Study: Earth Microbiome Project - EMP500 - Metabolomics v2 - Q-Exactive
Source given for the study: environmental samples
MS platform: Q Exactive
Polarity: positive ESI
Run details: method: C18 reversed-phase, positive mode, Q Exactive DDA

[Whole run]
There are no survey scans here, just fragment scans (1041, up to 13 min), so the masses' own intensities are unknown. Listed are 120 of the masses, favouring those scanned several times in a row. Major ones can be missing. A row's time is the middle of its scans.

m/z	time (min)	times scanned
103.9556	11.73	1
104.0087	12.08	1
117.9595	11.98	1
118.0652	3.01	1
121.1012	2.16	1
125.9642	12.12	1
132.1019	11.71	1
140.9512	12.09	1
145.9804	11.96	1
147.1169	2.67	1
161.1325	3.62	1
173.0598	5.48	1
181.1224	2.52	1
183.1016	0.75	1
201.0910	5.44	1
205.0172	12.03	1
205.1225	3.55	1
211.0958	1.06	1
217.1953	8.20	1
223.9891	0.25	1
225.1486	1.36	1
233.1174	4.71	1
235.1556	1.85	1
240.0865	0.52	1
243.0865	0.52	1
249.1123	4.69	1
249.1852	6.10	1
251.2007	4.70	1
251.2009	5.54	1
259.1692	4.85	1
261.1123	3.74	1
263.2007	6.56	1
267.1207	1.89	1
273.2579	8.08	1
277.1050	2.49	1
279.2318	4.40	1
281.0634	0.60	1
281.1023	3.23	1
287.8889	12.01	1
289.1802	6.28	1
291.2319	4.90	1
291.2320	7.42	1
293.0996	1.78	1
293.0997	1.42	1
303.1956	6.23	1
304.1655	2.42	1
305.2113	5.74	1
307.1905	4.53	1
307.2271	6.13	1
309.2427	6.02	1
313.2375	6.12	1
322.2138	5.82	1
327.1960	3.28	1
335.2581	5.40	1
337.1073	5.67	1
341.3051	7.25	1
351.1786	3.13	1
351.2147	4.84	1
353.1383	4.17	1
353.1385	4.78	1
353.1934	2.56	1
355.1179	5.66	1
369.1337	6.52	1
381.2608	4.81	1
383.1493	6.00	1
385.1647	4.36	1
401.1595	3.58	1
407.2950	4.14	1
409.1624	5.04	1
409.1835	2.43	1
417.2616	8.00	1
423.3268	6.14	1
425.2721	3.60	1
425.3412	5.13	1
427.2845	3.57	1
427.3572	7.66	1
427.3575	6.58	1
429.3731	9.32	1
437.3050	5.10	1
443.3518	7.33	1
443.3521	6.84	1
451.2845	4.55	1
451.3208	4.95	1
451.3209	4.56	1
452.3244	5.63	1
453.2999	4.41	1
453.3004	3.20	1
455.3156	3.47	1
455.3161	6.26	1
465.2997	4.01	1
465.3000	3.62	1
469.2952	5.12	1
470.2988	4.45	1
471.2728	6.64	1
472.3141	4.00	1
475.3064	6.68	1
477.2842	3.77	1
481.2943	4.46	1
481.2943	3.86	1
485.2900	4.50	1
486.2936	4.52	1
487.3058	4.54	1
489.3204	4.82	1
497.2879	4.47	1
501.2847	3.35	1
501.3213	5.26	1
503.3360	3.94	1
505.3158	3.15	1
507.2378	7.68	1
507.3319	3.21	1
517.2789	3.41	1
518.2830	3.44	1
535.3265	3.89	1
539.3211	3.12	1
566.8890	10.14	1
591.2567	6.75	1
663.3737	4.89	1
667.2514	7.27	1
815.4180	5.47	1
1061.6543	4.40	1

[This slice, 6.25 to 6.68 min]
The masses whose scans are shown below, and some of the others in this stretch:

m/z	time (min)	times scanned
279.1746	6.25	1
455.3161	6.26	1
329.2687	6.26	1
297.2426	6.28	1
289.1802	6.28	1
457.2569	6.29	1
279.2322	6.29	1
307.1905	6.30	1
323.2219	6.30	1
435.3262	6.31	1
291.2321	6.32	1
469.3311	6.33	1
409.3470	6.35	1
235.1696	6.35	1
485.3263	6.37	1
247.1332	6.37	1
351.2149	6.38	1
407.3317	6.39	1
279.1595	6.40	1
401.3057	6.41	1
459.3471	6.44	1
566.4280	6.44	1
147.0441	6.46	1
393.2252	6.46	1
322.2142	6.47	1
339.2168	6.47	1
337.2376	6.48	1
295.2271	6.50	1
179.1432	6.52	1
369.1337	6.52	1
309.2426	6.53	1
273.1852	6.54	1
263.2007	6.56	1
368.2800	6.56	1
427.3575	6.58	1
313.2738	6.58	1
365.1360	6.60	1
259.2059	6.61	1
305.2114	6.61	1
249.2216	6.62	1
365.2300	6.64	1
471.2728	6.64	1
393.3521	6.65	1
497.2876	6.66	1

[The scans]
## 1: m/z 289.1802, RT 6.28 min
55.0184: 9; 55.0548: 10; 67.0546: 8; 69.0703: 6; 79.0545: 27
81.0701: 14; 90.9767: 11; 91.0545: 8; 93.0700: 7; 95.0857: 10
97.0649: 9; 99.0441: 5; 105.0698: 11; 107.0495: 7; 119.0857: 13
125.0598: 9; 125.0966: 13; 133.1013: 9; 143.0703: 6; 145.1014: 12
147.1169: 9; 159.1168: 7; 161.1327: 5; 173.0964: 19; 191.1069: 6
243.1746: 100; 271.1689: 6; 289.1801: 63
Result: Composition C18H25O3+; not identified further. (p = 0.98).
Peaks: 289.1801 = C18H25O3+ (precursor) | 271.1689 = C18H23O2+ (loss of H2O) | 243.1746 = C17H23O+ (loss of CH2O2) | 191.1069 = C12H15O2+ (loss of C6H10O) | 173.0964 = C12H13O+ (loss of C6H12O2) | 143.0703 = C7H11O3+ (loss of C11H14) | 125.0966 = C8H13O+ (loss of C10H12O2) | 125.0598 = C7H9O2+ (loss of C11H16O) | 119.0857 = C9H11+ (loss of C9H14O3) | 107.0495 = C7H7O+ (loss of C11H18O2) | 105.0698 = C8H9+ (loss of C10H16O3) | 99.0441 = C5H7O2+ (loss of C13H18O) | 97.0649 = C6H9O+ (loss of C12H16O2) | 95.0857 = C7H11+ (loss of C11H14O3) | 93.0700 = C7H9+ (loss of C11H16O3) | 91.0545 = C7H7+ (loss of C11H18O3) | 81.0701 = C6H9+ | 79.0545 = C6H7+ | 69.0703 = C5H9+ | 67.0546 = C5H7+ | 55.0548 = C4H7+ | 55.0184 = C3H3O+

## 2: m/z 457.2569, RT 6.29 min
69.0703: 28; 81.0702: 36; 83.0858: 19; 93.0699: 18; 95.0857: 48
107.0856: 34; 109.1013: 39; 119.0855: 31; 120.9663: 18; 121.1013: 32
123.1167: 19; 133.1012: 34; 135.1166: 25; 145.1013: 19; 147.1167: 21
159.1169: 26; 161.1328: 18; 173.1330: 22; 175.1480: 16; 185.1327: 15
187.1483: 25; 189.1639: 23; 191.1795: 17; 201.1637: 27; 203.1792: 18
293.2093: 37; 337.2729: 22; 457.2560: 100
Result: Ion C25H38NaO6+, likely [M+Na]+ of C25H38O6; structure open. (p = 0.74).
Peaks: 457.2560 = C25H38NaO6+ (precursor) | 337.2729 = C21H37O3+ (loss of C4HNaO3) | 293.2093 = C16H30NaO3+ (loss of C9H8O3) | 203.1792 = C15H23+ | 201.1637 = C15H21+ | 191.1795 = C14H23+ | 189.1639 = C14H21+ | 187.1483 = C14H19+ | 185.1327 = C14H17+ | 175.1480 = C13H19+ | 123.1167 = C9H15+ | 119.0855 = C9H11+ | 109.1013 = C8H13+ | 107.0856 = C8H11+ | 95.0857 = C7H11+ | 93.0699 = C7H9+ | 83.0858 = C6H11+ | 81.0702 = C6H9+ | 69.0703 = C5H9+

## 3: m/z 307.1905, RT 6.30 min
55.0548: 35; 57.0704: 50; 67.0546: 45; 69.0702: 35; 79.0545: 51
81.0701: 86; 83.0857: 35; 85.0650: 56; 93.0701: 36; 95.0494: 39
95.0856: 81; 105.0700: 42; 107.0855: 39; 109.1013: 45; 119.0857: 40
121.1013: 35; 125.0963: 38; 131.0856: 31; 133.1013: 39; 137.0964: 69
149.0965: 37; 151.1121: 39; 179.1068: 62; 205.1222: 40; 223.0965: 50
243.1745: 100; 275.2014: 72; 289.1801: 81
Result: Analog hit: FA 18:3;O2 | [M+H-H2O]+ | delta +13.9793 | +O -H2. Ion formula C18H27O4+. The formula is firmer than the structure.
Peaks: 289.1801 = C18H25O3+ (loss of H2O) | 151.1121 = C10H15O+ (loss of C8H12O3) | 149.0965 = C10H13O+ (loss of C8H14O3) | 137.0964 = C9H13O+ (loss of C9H14O3) | 125.0963 = C8H13O+ (loss of C10H14O3) | 119.0857 = C9H11+ (loss of C9H16O4) | 109.1013 = C8H13+ (loss of C10H14O4) | 107.0855 = C8H11+ | 105.0700 = C8H9+ | 95.0856 = C7H11+ | 95.0494 = C6H7O+ | 93.0701 = C7H9+ | 85.0650 = C5H9O+ | 83.0857 = C6H11+ | 81.0701 = C6H9+ | 79.0545 = C6H7+ | 69.0702 = C5H9+ | 67.0546 = C5H7+ | 55.0548 = C4H7+

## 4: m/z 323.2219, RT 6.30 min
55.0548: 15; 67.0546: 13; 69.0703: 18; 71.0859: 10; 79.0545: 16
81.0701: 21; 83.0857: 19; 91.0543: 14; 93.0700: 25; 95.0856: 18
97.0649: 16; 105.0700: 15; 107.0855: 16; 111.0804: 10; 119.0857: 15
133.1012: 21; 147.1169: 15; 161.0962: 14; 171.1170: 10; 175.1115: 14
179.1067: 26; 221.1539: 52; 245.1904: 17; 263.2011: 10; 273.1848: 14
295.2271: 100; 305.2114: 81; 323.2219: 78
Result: Composition C19H31O4+; not identified further. (p = 0.96).
Peaks: 323.2219 = C19H31O4+ (precursor) | 305.2114 = C19H29O3+ (loss of H2O) | 295.2271 = C18H31O3+ (loss of CO) | 273.1848 = C18H25O2+ | 263.2011 = C17H27O2+ (loss of C2H4O2) | 245.1904 = C17H25O+ (loss of C2H6O3) | 221.1539 = C14H21O2+ (loss of C5H10O2) | 179.1067 = C11H15O2+ (loss of C8H16O2) | 175.1115 = C12H15O+ (loss of C7H16O3) | 161.0962 = C11H13O+ (loss of C8H18O3) | 119.0857 = C9H11+ | 111.0804 = C7H11O+ | 107.0855 = C8H11+ | 105.0700 = C8H9+ | 97.0649 = C6H9O+ | 95.0856 = C7H11+ | 93.0700 = C7H9+ | 91.0543 = C7H7+ | 83.0857 = C6H11+ | 81.0701 = C6H9+ | 79.0545 = C6H7+ | 71.0859 = C5H11+ | 69.0703 = C5H9+ | 67.0546 = C5H7+ | 55.0548 = C4H7+

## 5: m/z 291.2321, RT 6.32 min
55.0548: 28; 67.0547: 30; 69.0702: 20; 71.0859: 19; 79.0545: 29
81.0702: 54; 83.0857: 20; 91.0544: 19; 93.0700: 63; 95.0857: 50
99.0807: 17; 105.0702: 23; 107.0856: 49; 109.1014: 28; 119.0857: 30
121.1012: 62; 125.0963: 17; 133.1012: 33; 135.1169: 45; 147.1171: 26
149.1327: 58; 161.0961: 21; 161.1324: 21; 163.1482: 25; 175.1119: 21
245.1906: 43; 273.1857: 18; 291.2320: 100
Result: Composition C19H31O2+; not identified further. (p = 1.00).
Peaks: 291.2320 = C19H31O2+ (precursor) | 245.1906 = C17H25O+ (loss of C2H6O) | 175.1119 = C12H15O+ (loss of C7H16O) | 163.1482 = C12H19+ (loss of C7H12O2) | 161.0961 = C11H13O+ (loss of C8H18O) | 149.1327 = C11H17+ (loss of C8H14O2) | 125.0963 = C8H13O+ (loss of C11H18O) | 119.0857 = C9H11+ (loss of C10H20O2) | 109.1014 = C8H13+ (loss of C11H18O2) | 107.0856 = C8H11+ (loss of C11H20O2) | 105.0702 = C8H9+ (loss of C11H22O2) | 99.0807 = C6H11O+ (loss of C13H20O) | 95.0857 = C7H11+ (loss of C12H20O2) | 93.0700 = C7H9+ (loss of C12H22O2) | 91.0544 = C7H7+ | 83.0857 = C6H11+ | 81.0702 = C6H9+ | 79.0545 = C6H7+ | 71.0859 = C5H11+ | 69.0702 = C5H9+ | 67.0547 = C5H7+ | 55.0548 = C4H7+

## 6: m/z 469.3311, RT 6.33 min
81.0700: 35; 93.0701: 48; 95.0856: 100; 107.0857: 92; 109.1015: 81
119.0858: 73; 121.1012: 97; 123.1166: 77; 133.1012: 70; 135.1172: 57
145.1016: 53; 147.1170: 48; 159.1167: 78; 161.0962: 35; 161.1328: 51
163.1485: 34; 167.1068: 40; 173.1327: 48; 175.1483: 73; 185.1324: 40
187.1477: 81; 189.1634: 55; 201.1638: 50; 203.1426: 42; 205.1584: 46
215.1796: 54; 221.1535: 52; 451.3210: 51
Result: [M+H]+ of C30H44O4; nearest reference CC1(C(=O)O)CCC2(C)CCC3(C)C(=C2C1)CC(=O)C1C2(C)CCC(=O)C(C)(C)C2CCC13C, or a close isomer.
Peaks: 451.3210 = C30H43O3+ (loss of H2O) | 189.1634 = C14H21+ | 187.1477 = C14H19+ | 175.1483 = C13H19+ | 163.1485 = C12H19+ | 161.0962 = C11H13O+ | 123.1166 = C9H15+ | 119.0858 = C9H11+ | 109.1015 = C8H13+ | 107.0857 = C8H11+ | 95.0856 = C7H11+ | 93.0701 = C7H9+ | 81.0700 = C6H9+

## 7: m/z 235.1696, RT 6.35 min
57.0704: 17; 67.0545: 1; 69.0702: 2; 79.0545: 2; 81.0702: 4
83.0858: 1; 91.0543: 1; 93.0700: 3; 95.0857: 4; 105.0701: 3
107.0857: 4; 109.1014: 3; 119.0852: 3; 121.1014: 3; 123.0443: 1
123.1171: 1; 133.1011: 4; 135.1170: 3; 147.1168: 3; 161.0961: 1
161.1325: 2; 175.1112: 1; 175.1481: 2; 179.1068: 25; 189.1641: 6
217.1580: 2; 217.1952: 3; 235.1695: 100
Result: Ion C15H23O2+, likely [M+H]+ of C15H22O2; structure open. (p = 0.97).
Candidates for C15H22O2 [M+H]+, with the chance of each: 3,5-Ditert-butyl-4-hydroxybenzaldehyde, CC(C)(C)c1cc(C=O)cc(C(C)(C)C)c1O, p=22% | 3,5-Di-tert-butylsalicylaldehyde, CC(C)(C)c1cc(C=O)c(O)c(C(C)(C)C)c1, p=13% | 3,5-Di-tert-butylbenzoic acid, CC(C)(C)c1cc(C(=O)O)cc(C(C)(C)C)c1, p=4% | not listed, p=61%
Peaks: 235.1695 = C15H23O2+ (precursor) | 217.1580 = C15H21O+ (loss of H2O) | 189.1641 = C14H21+ (loss of CH2O2) | 179.1068 = C11H15O2+ (loss of C4H8) | 175.1481 = C13H19+ (loss of C2H4O2) | 175.1112 = C12H15O+ (loss of C3H8O) | 161.0961 = C11H13O+ (loss of C4H10O) | 123.1171 = C9H15+ (loss of C6H8O2) | 123.0443 = C7H7O2+ (loss of C8H16) | 119.0852 = C9H11+ (loss of C6H12O2) | 109.1014 = C8H13+ (loss of C7H10O2) | 107.0857 = C8H11+ (loss of C7H12O2) | 105.0701 = C8H9+ (loss of C7H14O2) | 95.0857 = C7H11+ (loss of C8H12O2) | 93.0700 = C7H9+ (loss of C8H14O2) | 91.0543 = C7H7+ (loss of C8H16O2) | 83.0858 = C6H11+ (loss of C9H12O2) | 81.0702 = C6H9+ (loss of C9H14O2) | 79.0545 = C6H7+ (loss of C9H16O2) | 69.0702 = C5H9+ (loss of C10H14O2) | 67.0545 = C5H7+ (loss of C10H16O2) | 57.0704 = C4H9+ (loss of C11H14O2)

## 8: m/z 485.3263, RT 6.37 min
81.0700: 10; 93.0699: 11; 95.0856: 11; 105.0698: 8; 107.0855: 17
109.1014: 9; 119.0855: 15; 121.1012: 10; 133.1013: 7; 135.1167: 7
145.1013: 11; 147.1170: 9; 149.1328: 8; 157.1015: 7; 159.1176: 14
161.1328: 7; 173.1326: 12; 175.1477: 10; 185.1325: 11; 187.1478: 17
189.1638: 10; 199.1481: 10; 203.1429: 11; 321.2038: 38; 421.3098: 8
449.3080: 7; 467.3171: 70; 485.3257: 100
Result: Ion C30H45O5+, likely [M+H]+ of C30H44O5; structure open. (p = 0.90).
Candidates for C30H44O5 [M+H]+, with the chance of each: CC1(C(=O)O)CCC2(C)CCC3(C)C(=CC(=O)C4C5(C)CCC(=O)OC(C)(C)C5CCC43C)C2C1, p=7% | CC1(C(=O)O)CCC2(C)CCC3(C)C(=CC(=O)C4C5(C)C(O)C6OC6C(C)(C)C5CCC43C)C2C1, p=4% | not listed, p=89%
Peaks: 485.3257 = C30H45O5+ (precursor) | 467.3171 = C30H43O4+ (loss of H2O) | 421.3098 = C29H41O2+ (loss of CH2O2 + H2O) | 203.1429 = C14H19O+ | 199.1481 = C15H19+ | 189.1638 = C14H21+ | 187.1478 = C14H19+ | 185.1325 = C14H17+ | 175.1477 = C13H19+ | 149.1328 = C11H17+ | 119.0855 = C9H11+ | 109.1014 = C8H13+ | 107.0855 = C8H11+ | 105.0698 = C8H9+ | 95.0856 = C7H11+ | 93.0699 = C7H9+ | 81.0700 = C6H9+

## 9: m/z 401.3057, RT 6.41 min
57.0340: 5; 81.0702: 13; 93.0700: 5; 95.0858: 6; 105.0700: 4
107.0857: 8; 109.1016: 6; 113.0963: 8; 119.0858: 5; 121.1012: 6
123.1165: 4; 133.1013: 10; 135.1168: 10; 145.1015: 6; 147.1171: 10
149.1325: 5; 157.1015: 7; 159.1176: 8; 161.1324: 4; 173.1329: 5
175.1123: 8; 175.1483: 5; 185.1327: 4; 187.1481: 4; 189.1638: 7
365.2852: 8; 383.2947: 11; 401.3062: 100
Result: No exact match. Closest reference: 9-acetyl-17-hydroxy-10,14-dimethyl-20-oxahexacyclo[11.9.0.0<2,10>.0<4,9>.0<14, 19>.0<19,21>]docosane, CC(=O)C12CCCCC1CC1C3CC4OC45CC(O)CCC5(C)C3CCC12C ([M+H]+ 387.2894), shifted by +14.0157 (+CH2). Formula C26H40O3, [M+H]+. The formula is firmer than the structure.
Peaks: 401.3062 = C26H41O3+ (precursor) | 383.2947 = C26H39O2+ (loss of H2O) | 365.2852 = C26H37O+ (loss of 2 H2O) | 189.1638 = C14H21+ | 187.1481 = C14H19+ | 185.1327 = C14H17+ | 175.1483 = C13H19+ | 175.1123 = C12H15O+ | 149.1325 = C11H17+ | 123.1165 = C9H15+ | 119.0858 = C9H11+ | 109.1016 = C8H13+ | 107.0857 = C8H11+ | 105.0700 = C8H9+ | 95.0858 = C7H11+ | 93.0700 = C7H9+ | 81.0702 = C6H9+

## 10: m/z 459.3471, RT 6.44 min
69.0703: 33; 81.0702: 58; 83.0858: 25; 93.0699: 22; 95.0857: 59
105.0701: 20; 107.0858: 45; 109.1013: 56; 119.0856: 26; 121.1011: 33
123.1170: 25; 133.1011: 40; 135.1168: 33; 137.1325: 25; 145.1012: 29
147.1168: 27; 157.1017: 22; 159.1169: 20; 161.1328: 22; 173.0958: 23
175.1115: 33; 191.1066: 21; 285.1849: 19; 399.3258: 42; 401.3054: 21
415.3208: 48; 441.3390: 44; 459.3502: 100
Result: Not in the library, but it fragments like Ergosterol peroxide (CC(C)C(C)C=CC(C)C1CCC2C1(C)CCC1C23C=CC2(CC(O)CCC12C)OO3) offset by +30.0106 = +CH2O. Formula C29H46O4, [M+H]+. The formula is firmer than the structure.
Peaks: 459.3502 = C29H47O4+ (precursor) | 191.1066 = C12H15O2+ | 175.1115 = C12H15O+ | 173.0958 = C12H13O+ | 137.1325 = C10H17+ | 123.1170 = C9H15+ | 119.0856 = C9H11+ | 109.1013 = C8H13+ | 107.0858 = C8H11+ | 105.0701 = C8H9+ | 95.0857 = C7H11+ | 93.0699 = C7H9+ | 83.0858 = C6H11+ | 81.0702 = C6H9+ | 69.0703 = C5H9+

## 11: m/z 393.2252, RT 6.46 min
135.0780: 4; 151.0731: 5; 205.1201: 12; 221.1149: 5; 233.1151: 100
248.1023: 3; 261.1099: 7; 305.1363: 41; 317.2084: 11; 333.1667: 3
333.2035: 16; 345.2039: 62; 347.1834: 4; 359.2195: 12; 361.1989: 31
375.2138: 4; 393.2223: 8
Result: Ion C20H34NaO6+, likely [M+Na]+ of C20H34O6; structure open. (p = 0.99).
Peaks: 393.2223 = C20H34NaO6+ (precursor) | 375.2138 = C20H32NaO5+ (loss of H2O) | 361.1989 = C19H30NaO5+ (loss of CH4O) | 345.2039 = C19H30NaO4+ (loss of CH4O2) | 333.2035 = C18H30NaO4+ (loss of C2H4O2) | 317.2084 = C18H30NaO3+ (loss of C2H4O3) | 305.1363 = C15H22NaO5+ (loss of C5H12O) | 261.1099 = C13H18NaO4+ (loss of C7H16O2) | 233.1151 = C12H18NaO3+ (loss of C8H16O3) | 221.1149 = C11H18NaO3+ (loss of C9H16O3) | 205.1201 = C11H18NaO2+ (loss of C9H16O4) | 151.0731 = C7H12NaO2+ | 135.0780 = C7H12NaO+

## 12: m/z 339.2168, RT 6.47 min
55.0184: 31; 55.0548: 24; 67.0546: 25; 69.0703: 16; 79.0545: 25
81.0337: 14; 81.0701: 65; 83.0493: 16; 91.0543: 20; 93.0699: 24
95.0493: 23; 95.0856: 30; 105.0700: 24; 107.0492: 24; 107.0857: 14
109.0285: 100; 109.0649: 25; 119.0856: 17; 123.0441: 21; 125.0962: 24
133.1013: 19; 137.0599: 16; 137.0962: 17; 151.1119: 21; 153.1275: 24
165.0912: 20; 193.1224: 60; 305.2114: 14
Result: Composition C19H31O5+; not identified further. (p = 1.00).
Peaks: 193.1224 = C12H17O2+ (loss of C7H14O3) | 165.0912 = C10H13O2+ (loss of C9H18O3) | 153.1275 = C10H17O+ (loss of C9H14O4) | 151.1119 = C10H15O+ (loss of C9H16O4) | 137.0962 = C9H13O+ | 137.0599 = C8H9O2+ | 125.0962 = C8H13O+ | 123.0441 = C7H7O2+ | 119.0856 = C9H11+ | 109.0649 = C7H9O+ | 109.0285 = C6H5O2+ | 107.0857 = C8H11+ | 107.0492 = C7H7O+ | 105.0700 = C8H9+ | 95.0856 = C7H11+ | 95.0493 = C6H7O+ | 93.0699 = C7H9+ | 91.0543 = C7H7+ | 83.0493 = C5H7O+ | 81.0701 = C6H9+ | 81.0337 = C5H5O+ | 79.0545 = C6H7+ | 69.0703 = C5H9+ | 67.0546 = C5H7+ | 55.0548 = C4H7+ | 55.0184 = C3H3O+

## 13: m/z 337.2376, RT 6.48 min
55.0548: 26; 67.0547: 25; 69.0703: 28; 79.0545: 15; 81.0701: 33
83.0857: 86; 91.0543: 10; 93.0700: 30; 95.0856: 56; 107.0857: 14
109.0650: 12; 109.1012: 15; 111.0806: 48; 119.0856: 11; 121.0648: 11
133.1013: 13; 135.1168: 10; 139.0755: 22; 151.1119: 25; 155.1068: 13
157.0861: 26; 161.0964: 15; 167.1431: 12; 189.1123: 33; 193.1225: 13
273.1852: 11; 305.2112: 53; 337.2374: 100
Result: Composition C20H33O4+; not identified further. (p = 1.00).
Peaks: 337.2374 = C20H33O4+ (precursor) | 305.2112 = C19H29O3+ (loss of CH4O) | 273.1852 = C18H25O2+ | 193.1225 = C12H17O2+ (loss of C8H16O2) | 189.1123 = C9H17O4+ (loss of C11H16) | 167.1431 = C11H19O+ (loss of C9H14O3) | 161.0964 = C11H13O+ (loss of C9H20O3) | 155.1068 = C9H15O2+ (loss of C11H18O2) | 151.1119 = C10H15O+ (loss of C10H18O3) | 139.0755 = C8H11O2+ (loss of C12H22O2) | 121.0648 = C8H9O+ | 119.0856 = C9H11+ | 111.0806 = C7H11O+ | 109.1012 = C8H13+ | 109.0650 = C7H9O+ | 107.0857 = C8H11+ | 95.0856 = C7H11+ | 93.0700 = C7H9+ | 91.0543 = C7H7+ | 83.0857 = C6H11+ | 81.0701 = C6H9+ | 79.0545 = C6H7+ | 69.0703 = C5H9+ | 67.0547 = C5H7+ | 55.0548 = C4H7+

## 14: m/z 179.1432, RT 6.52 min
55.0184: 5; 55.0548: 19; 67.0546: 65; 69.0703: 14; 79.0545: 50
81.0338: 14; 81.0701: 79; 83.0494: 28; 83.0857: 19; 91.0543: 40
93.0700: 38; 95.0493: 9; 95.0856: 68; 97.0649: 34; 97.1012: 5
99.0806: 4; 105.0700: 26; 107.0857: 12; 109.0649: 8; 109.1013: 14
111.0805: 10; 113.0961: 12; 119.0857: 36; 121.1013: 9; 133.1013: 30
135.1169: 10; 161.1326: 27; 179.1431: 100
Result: Composition C12H19O+; not identified further. (p = 1.00).
Peaks: 179.1431 = C12H19O+ (precursor) | 119.0857 = C9H11+ (loss of C3H8O) | 113.0961 = C7H13O+ (loss of C5H6) | 111.0805 = C7H11O+ (loss of C5H8) | 109.1013 = C8H13+ (loss of C4H6O) | 109.0649 = C7H9O+ (loss of C5H10) | 107.0857 = C8H11+ (loss of C4H8O) | 105.0700 = C8H9+ (loss of C4H10O) | 99.0806 = C6H11O+ (loss of C6H8) | 97.1012 = C7H13+ (loss of C5H6O) | 97.0649 = C6H9O+ (loss of C6H10) | 95.0856 = C7H11+ (loss of C5H8O) | 95.0493 = C6H7O+ (loss of C6H12) | 93.0700 = C7H9+ (loss of C5H10O) | 91.0543 = C7H7+ (loss of C5H12O) | 83.0857 = C6H11+ (loss of C6H8O) | 83.0494 = C5H7O+ (loss of C7H12) | 81.0701 = C6H9+ (loss of C6H10O) | 81.0338 = C5H5O+ (loss of C7H14) | 79.0545 = C6H7+ (loss of C6H12O) | 69.0703 = C5H9+ (loss of C7H10O) | 67.0546 = C5H7+ (loss of C7H12O) | 55.0548 = C4H7+ (loss of C8H12O) | 55.0184 = C3H3O+ (loss of C9H16)

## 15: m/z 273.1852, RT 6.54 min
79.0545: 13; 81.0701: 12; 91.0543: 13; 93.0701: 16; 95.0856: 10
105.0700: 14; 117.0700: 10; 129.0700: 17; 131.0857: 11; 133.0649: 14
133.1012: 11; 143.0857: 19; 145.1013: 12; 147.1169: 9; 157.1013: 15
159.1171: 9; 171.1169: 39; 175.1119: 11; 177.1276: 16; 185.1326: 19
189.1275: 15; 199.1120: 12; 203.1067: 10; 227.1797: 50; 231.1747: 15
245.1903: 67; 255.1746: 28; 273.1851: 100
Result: Composition C18H25O2+; not identified further. (p = 1.00).
Peaks: 273.1851 = C18H25O2+ (precursor) | 255.1746 = C18H23O+ (loss of H2O) | 245.1903 = C17H25O+ (loss of CO) | 231.1747 = C16H23O+ (loss of C2H2O) | 227.1797 = C17H23+ (loss of CH2O2) | 203.1067 = C13H15O2+ (loss of C5H10) | 199.1120 = C14H15O+ (loss of C4H10O) | 189.1275 = C13H17O+ (loss of C5H8O) | 185.1326 = C14H17+ (loss of C4H8O2) | 177.1276 = C12H17O+ (loss of C6H8O) | 175.1119 = C12H15O+ (loss of C6H10O) | 143.0857 = C11H11+ (loss of C7H14O2) | 133.0649 = C9H9O+ (loss of C9H16O) | 129.0700 = C10H9+ (loss of C8H16O2) | 117.0700 = C9H9+ (loss of C9H16O2) | 105.0700 = C8H9+ (loss of C10H16O2) | 95.0856 = C7H11+ (loss of C11H14O2) | 93.0701 = C7H9+ (loss of C11H16O2) | 91.0543 = C7H7+ (loss of C11H18O2) | 81.0701 = C6H9+ (loss of C12H16O2) | 79.0545 = C6H7+ (loss of C12H18O2)

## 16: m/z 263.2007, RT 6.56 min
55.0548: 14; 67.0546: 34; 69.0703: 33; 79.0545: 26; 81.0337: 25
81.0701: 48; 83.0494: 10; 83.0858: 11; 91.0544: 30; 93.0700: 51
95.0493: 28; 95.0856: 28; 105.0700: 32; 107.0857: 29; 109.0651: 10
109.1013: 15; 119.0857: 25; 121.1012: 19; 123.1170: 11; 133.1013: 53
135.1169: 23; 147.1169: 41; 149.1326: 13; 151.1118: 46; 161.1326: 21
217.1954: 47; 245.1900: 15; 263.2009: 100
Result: Composition C17H27O2+; not identified further. (p = 1.00).
Peaks: 263.2009 = C17H27O2+ (precursor) | 245.1900 = C17H25O+ (loss of H2O) | 217.1954 = C16H25+ (loss of CH2O2) | 151.1118 = C10H15O+ (loss of C7H12O) | 149.1326 = C11H17+ (loss of C6H10O2) | 123.1170 = C9H15+ (loss of C8H12O2) | 119.0857 = C9H11+ (loss of C8H16O2) | 109.1013 = C8H13+ (loss of C9H14O2) | 109.0651 = C7H9O+ (loss of C10H18O) | 107.0857 = C8H11+ (loss of C9H16O2) | 105.0700 = C8H9+ (loss of C9H18O2) | 95.0856 = C7H11+ (loss of C10H16O2) | 95.0493 = C6H7O+ (loss of C11H20O) | 93.0700 = C7H9+ (loss of C10H18O2) | 91.0544 = C7H7+ (loss of C10H20O2) | 83.0858 = C6H11+ (loss of C11H16O2) | 83.0494 = C5H7O+ (loss of C12H20O) | 81.0701 = C6H9+ (loss of C11H18O2) | 81.0337 = C5H5O+ (loss of C12H22O) | 79.0545 = C6H7+ (loss of C11H20O2) | 69.0703 = C5H9+ (loss of C12H18O2) | 67.0546 = C5H7+ (loss of C12H20O2) | 55.0548 = C4H7+

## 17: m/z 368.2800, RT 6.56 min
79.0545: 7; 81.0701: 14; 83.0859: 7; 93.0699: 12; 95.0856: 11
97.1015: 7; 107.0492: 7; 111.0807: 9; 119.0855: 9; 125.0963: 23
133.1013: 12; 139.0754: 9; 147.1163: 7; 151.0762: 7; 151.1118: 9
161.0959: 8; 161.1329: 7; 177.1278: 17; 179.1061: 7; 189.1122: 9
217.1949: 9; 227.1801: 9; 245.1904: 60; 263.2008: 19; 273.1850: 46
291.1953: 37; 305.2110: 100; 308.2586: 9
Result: Composition C21H38NO4+; not identified further. (p = 1.00).
Peaks: 308.2586 = C19H34NO2+ (loss of C2H4O2) | 305.2110 = C19H29O3+ | 291.1953 = C18H27O3+ | 273.1850 = C18H25O2+ | 263.2008 = C17H27O2+ (loss of C4H11NO2) | 217.1949 = C16H25+ (loss of C5H13NO4) | 189.1122 = C9H17O4+ (loss of C12H21N) | 179.1061 = C11H15O2+ (loss of C10H23NO2) | 177.1278 = C12H17O+ (loss of C9H21NO3) | 161.0959 = C11H13O+ | 151.1118 = C10H15O+ | 151.0762 = C9H11O2+ | 139.0754 = C8H11O2+ | 125.0963 = C8H13O+ | 119.0855 = C9H11+ | 111.0807 = C7H11O+ | 107.0492 = C7H7O+ | 97.1015 = C7H13+ | 95.0856 = C7H11+ | 93.0699 = C7H9+ | 83.0859 = C6H11+ | 81.0701 = C6H9+ | 79.0545 = C6H7+

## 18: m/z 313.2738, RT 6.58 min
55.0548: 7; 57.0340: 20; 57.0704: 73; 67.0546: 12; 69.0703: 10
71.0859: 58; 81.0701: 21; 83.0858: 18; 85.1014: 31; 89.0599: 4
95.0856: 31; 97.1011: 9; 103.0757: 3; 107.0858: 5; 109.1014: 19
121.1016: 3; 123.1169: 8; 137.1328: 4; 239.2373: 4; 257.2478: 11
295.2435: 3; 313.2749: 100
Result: Composition C19H37O3+; not identified further. (p = 1.00).
Peaks: 313.2749 = C19H37O3+ (precursor) | 257.2478 = C16H33O2+ (loss of C3H4O) | 239.2373 = C16H31O+ (loss of C3H6O2) | 137.1328 = C10H17+ (loss of C9H20O3) | 123.1169 = C9H15+ (loss of C10H22O3) | 109.1014 = C8H13+ | 107.0858 = C8H11+ | 103.0757 = C5H11O2+ | 97.1011 = C7H13+ | 95.0856 = C7H11+ | 85.1014 = C6H13+ | 83.0858 = C6H11+ | 81.0701 = C6H9+ | 71.0859 = C5H11+ | 69.0703 = C5H9+ | 67.0546 = C5H7+ | 57.0704 = C4H9+ | 57.0340 = C3H5O+ | 55.0548 = C4H7+

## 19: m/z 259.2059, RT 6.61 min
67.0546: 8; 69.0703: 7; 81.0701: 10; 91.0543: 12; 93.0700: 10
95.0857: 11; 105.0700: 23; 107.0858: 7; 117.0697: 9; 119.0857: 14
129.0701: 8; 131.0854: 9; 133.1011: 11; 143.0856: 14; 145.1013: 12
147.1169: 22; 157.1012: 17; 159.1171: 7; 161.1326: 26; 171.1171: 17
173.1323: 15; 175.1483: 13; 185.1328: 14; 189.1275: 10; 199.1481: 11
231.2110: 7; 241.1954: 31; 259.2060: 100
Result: Composition C18H27O+; not identified further. (p = 1.00). Class: Fatty Acyls.
Peaks: 259.2060 = C18H27O+ (precursor) | 241.1954 = C18H25+ (loss of H2O) | 231.2110 = C17H27+ (loss of CO) | 199.1481 = C15H19+ (loss of C3H8O) | 189.1275 = C13H17O+ (loss of C5H10) | 185.1328 = C14H17+ (loss of C4H10O) | 175.1483 = C13H19+ (loss of C5H8O) | 143.0856 = C11H11+ (loss of C7H16O) | 129.0701 = C10H9+ (loss of C8H18O) | 119.0857 = C9H11+ (loss of C9H16O) | 117.0697 = C9H9+ (loss of C9H18O) | 107.0858 = C8H11+ (loss of C10H16O) | 105.0700 = C8H9+ (loss of C10H18O) | 95.0857 = C7H11+ (loss of C11H16O) | 93.0700 = C7H9+ (loss of C11H18O) | 91.0543 = C7H7+ (loss of C11H20O) | 81.0701 = C6H9+ (loss of C12H18O) | 69.0703 = C5H9+ (loss of C13H18O) | 67.0546 = C5H7+ (loss of C13H20O)

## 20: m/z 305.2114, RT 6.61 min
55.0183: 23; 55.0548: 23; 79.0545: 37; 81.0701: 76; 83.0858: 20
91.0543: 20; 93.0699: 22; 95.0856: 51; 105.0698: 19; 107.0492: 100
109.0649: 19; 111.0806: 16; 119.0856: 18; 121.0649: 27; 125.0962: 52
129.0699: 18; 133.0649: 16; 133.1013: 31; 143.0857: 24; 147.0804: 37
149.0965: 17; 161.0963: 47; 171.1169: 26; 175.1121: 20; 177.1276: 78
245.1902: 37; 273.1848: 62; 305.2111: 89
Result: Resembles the [M+H-H2O]+ spectrum of FA 18:3;O2 (m/z 293.2111); the precursor differs by +C. That gives C19H29O3+. The formula is firmer than the structure.
Peaks: 305.2111 = C19H29O3+ (precursor) | 177.1276 = C12H17O+ (loss of C7H12O2) | 175.1121 = C12H15O+ (loss of C7H14O2) | 161.0963 = C11H13O+ (loss of C8H16O2) | 149.0965 = C10H13O+ (loss of C9H16O2) | 147.0804 = C10H11O+ (loss of C9H18O2) | 143.0857 = C11H11+ (loss of C8H18O3) | 133.0649 = C9H9O+ (loss of C10H20O2) | 129.0699 = C10H9+ (loss of C9H20O3) | 125.0962 = C8H13O+ (loss of C11H16O2) | 121.0649 = C8H9O+ (loss of C11H20O2) | 119.0856 = C9H11+ (loss of C10H18O3) | 111.0806 = C7H11O+ (loss of C12H18O2) | 109.0649 = C7H9O+ (loss of C12H20O2) | 107.0492 = C7H7O+ (loss of C12H22O2) | 105.0698 = C8H9+ | 95.0856 = C7H11+ | 93.0699 = C7H9+ | 91.0543 = C7H7+ | 83.0858 = C6H11+ | 81.0701 = C6H9+ | 79.0545 = C6H7+ | 55.0548 = C4H7+ | 55.0183 = C3H3O+

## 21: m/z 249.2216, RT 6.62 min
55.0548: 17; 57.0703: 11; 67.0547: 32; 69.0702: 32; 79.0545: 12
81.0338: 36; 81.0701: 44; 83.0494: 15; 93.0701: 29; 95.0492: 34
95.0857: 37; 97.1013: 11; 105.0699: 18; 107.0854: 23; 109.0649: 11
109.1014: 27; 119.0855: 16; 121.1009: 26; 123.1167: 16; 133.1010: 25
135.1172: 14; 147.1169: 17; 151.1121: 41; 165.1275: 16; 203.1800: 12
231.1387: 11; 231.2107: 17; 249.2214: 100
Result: Composition C17H29O+; not identified further. (p = 1.00).
Peaks: 249.2214 = C17H29O+ (precursor) | 231.2107 = C17H27+ (loss of H2O) | 203.1800 = C15H23+ (loss of C2H6O) | 165.1275 = C11H17O+ (loss of C6H12) | 151.1121 = C10H15O+ (loss of C7H14) | 123.1167 = C9H15+ (loss of C8H14O) | 119.0855 = C9H11+ (loss of C8H18O) | 109.1014 = C8H13+ (loss of C9H16O) | 109.0649 = C7H9O+ (loss of C10H20) | 107.0854 = C8H11+ (loss of C9H18O) | 105.0699 = C8H9+ (loss of C9H20O) | 97.1013 = C7H13+ (loss of C10H16O) | 95.0857 = C7H11+ (loss of C10H18O) | 95.0492 = C6H7O+ (loss of C11H22) | 93.0701 = C7H9+ (loss of C10H20O) | 83.0494 = C5H7O+ (loss of C12H22) | 81.0701 = C6H9+ (loss of C11H20O) | 81.0338 = C5H5O+ (loss of C12H24) | 79.0545 = C6H7+ (loss of C11H22O) | 69.0702 = C5H9+ (loss of C12H20O) | 67.0547 = C5H7+ (loss of C12H22O) | 57.0703 = C4H9+ (loss of C13H20O) | 55.0548 = C4H7+ (loss of C13H22O)

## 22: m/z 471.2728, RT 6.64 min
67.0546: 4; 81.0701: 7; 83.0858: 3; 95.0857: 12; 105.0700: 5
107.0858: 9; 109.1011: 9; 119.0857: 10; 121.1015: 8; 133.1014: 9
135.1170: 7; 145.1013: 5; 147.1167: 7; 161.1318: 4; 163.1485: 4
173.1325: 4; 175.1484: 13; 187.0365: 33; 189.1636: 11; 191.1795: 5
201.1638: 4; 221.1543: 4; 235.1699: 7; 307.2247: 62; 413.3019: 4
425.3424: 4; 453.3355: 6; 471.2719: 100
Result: Ion C26H40NaO6+, likely [M+Na]+ of C26H40O6; structure open. (p = 0.94).
Peaks: 471.2719 = C26H40NaO6+ (precursor) | 307.2247 = C17H32NaO3+ (loss of C9H8O3) | 235.1699 = C15H23O2+ | 221.1543 = C14H21O2+ | 201.1638 = C15H21+ | 191.1795 = C14H23+ | 189.1636 = C14H21+ | 187.0365 = C9H8NaO3+ | 175.1484 = C13H19+ | 163.1485 = C12H19+ | 119.0857 = C9H11+ | 109.1011 = C8H13+ | 107.0858 = C8H11+ | 105.0700 = C8H9+ | 95.0857 = C7H11+ | 83.0858 = C6H11+ | 81.0701 = C6H9+ | 67.0546 = C5H7+

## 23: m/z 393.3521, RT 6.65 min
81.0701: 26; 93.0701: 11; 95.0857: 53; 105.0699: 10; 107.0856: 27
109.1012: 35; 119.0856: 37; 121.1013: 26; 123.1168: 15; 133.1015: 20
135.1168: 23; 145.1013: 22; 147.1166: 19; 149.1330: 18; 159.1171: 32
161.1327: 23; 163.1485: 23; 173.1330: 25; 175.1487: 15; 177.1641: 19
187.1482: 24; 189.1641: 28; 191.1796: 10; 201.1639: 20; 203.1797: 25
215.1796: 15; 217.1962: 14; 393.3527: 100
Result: Composition C29H45+; not identified further. (p = 1.00).
Peaks: 393.3527 = C29H45+ (precursor) | 217.1962 = C16H25+ (loss of C13H20) | 215.1796 = C16H23+ (loss of C13H22) | 203.1797 = C15H23+ (loss of C14H22) | 201.1639 = C15H21+ (loss of C14H24) | 191.1796 = C14H23+ | 189.1641 = C14H21+ | 187.1482 = C14H19+ | 177.1641 = C13H21+ | 175.1487 = C13H19+ | 163.1485 = C12H19+ | 149.1330 = C11H17+ | 123.1168 = C9H15+ | 119.0856 = C9H11+ | 109.1012 = C8H13+ | 107.0856 = C8H11+ | 105.0699 = C8H9+ | 95.0857 = C7H11+ | 93.0701 = C7H9+ | 81.0701 = C6H9+

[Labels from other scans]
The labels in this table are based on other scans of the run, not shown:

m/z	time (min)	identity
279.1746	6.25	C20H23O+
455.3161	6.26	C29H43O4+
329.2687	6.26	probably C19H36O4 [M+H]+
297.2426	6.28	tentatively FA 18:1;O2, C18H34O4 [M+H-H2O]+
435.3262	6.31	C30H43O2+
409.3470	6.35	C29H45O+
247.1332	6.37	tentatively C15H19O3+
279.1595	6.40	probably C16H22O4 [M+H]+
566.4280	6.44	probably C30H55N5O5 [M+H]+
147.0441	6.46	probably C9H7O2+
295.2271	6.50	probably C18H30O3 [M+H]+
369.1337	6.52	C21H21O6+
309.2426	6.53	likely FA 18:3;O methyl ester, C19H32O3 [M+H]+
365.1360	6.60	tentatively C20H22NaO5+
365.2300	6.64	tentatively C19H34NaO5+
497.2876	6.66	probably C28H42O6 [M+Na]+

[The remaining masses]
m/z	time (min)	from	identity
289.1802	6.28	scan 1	C18H25O3+
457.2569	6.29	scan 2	probably C25H38O6 [M+Na]+
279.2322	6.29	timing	probably [M+H-2H2O]+ of the molecule that gives 297.2426 (tentatively FA 18:1;O2)
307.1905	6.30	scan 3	C18H27O4+
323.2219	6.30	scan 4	C19H31O4+
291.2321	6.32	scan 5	C19H31O2+
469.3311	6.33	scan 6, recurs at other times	tentatively CC1(C(=O)O)CCC2(C)CCC3(C)C(=C2C1)CC(=O)C1C2(C)CCC(=O)C(C)(C)C2CCC13C or an isomer, C30H44O4 [M+H]+ (perhaps background, or a peak's tail)
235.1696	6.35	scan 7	probably C15H22O2 [M+H]+
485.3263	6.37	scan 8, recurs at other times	probably C30H44O5 [M+H]+ (perhaps background, or a peak's tail)
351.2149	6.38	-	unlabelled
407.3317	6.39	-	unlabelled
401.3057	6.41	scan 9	probably C26H40O3 [M+H]+
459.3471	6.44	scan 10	probably C29H46O4 [M+H]+
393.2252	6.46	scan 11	probably C20H34O6 [M+Na]+
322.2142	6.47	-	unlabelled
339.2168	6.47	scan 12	C19H31O5+
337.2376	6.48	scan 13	C20H33O4+
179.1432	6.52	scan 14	C12H19O+
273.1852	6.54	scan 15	C18H25O2+
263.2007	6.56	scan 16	C17H27O2+
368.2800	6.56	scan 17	C21H38NO4+
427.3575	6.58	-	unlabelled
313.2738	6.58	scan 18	C19H37O3+
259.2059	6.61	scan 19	C18H27O+
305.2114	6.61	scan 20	C19H29O3+
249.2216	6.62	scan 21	C17H29O+
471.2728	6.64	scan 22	probably C26H40O6 [M+Na]+
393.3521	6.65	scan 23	C29H45+

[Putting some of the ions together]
- At 6.28 min, 2 masses probably come from one molecule, tentatively FA 18:1;O2 (C18H34O4): 297.2426 [M+H-H2O]+ and 279.2322 [M+H-2H2O]+.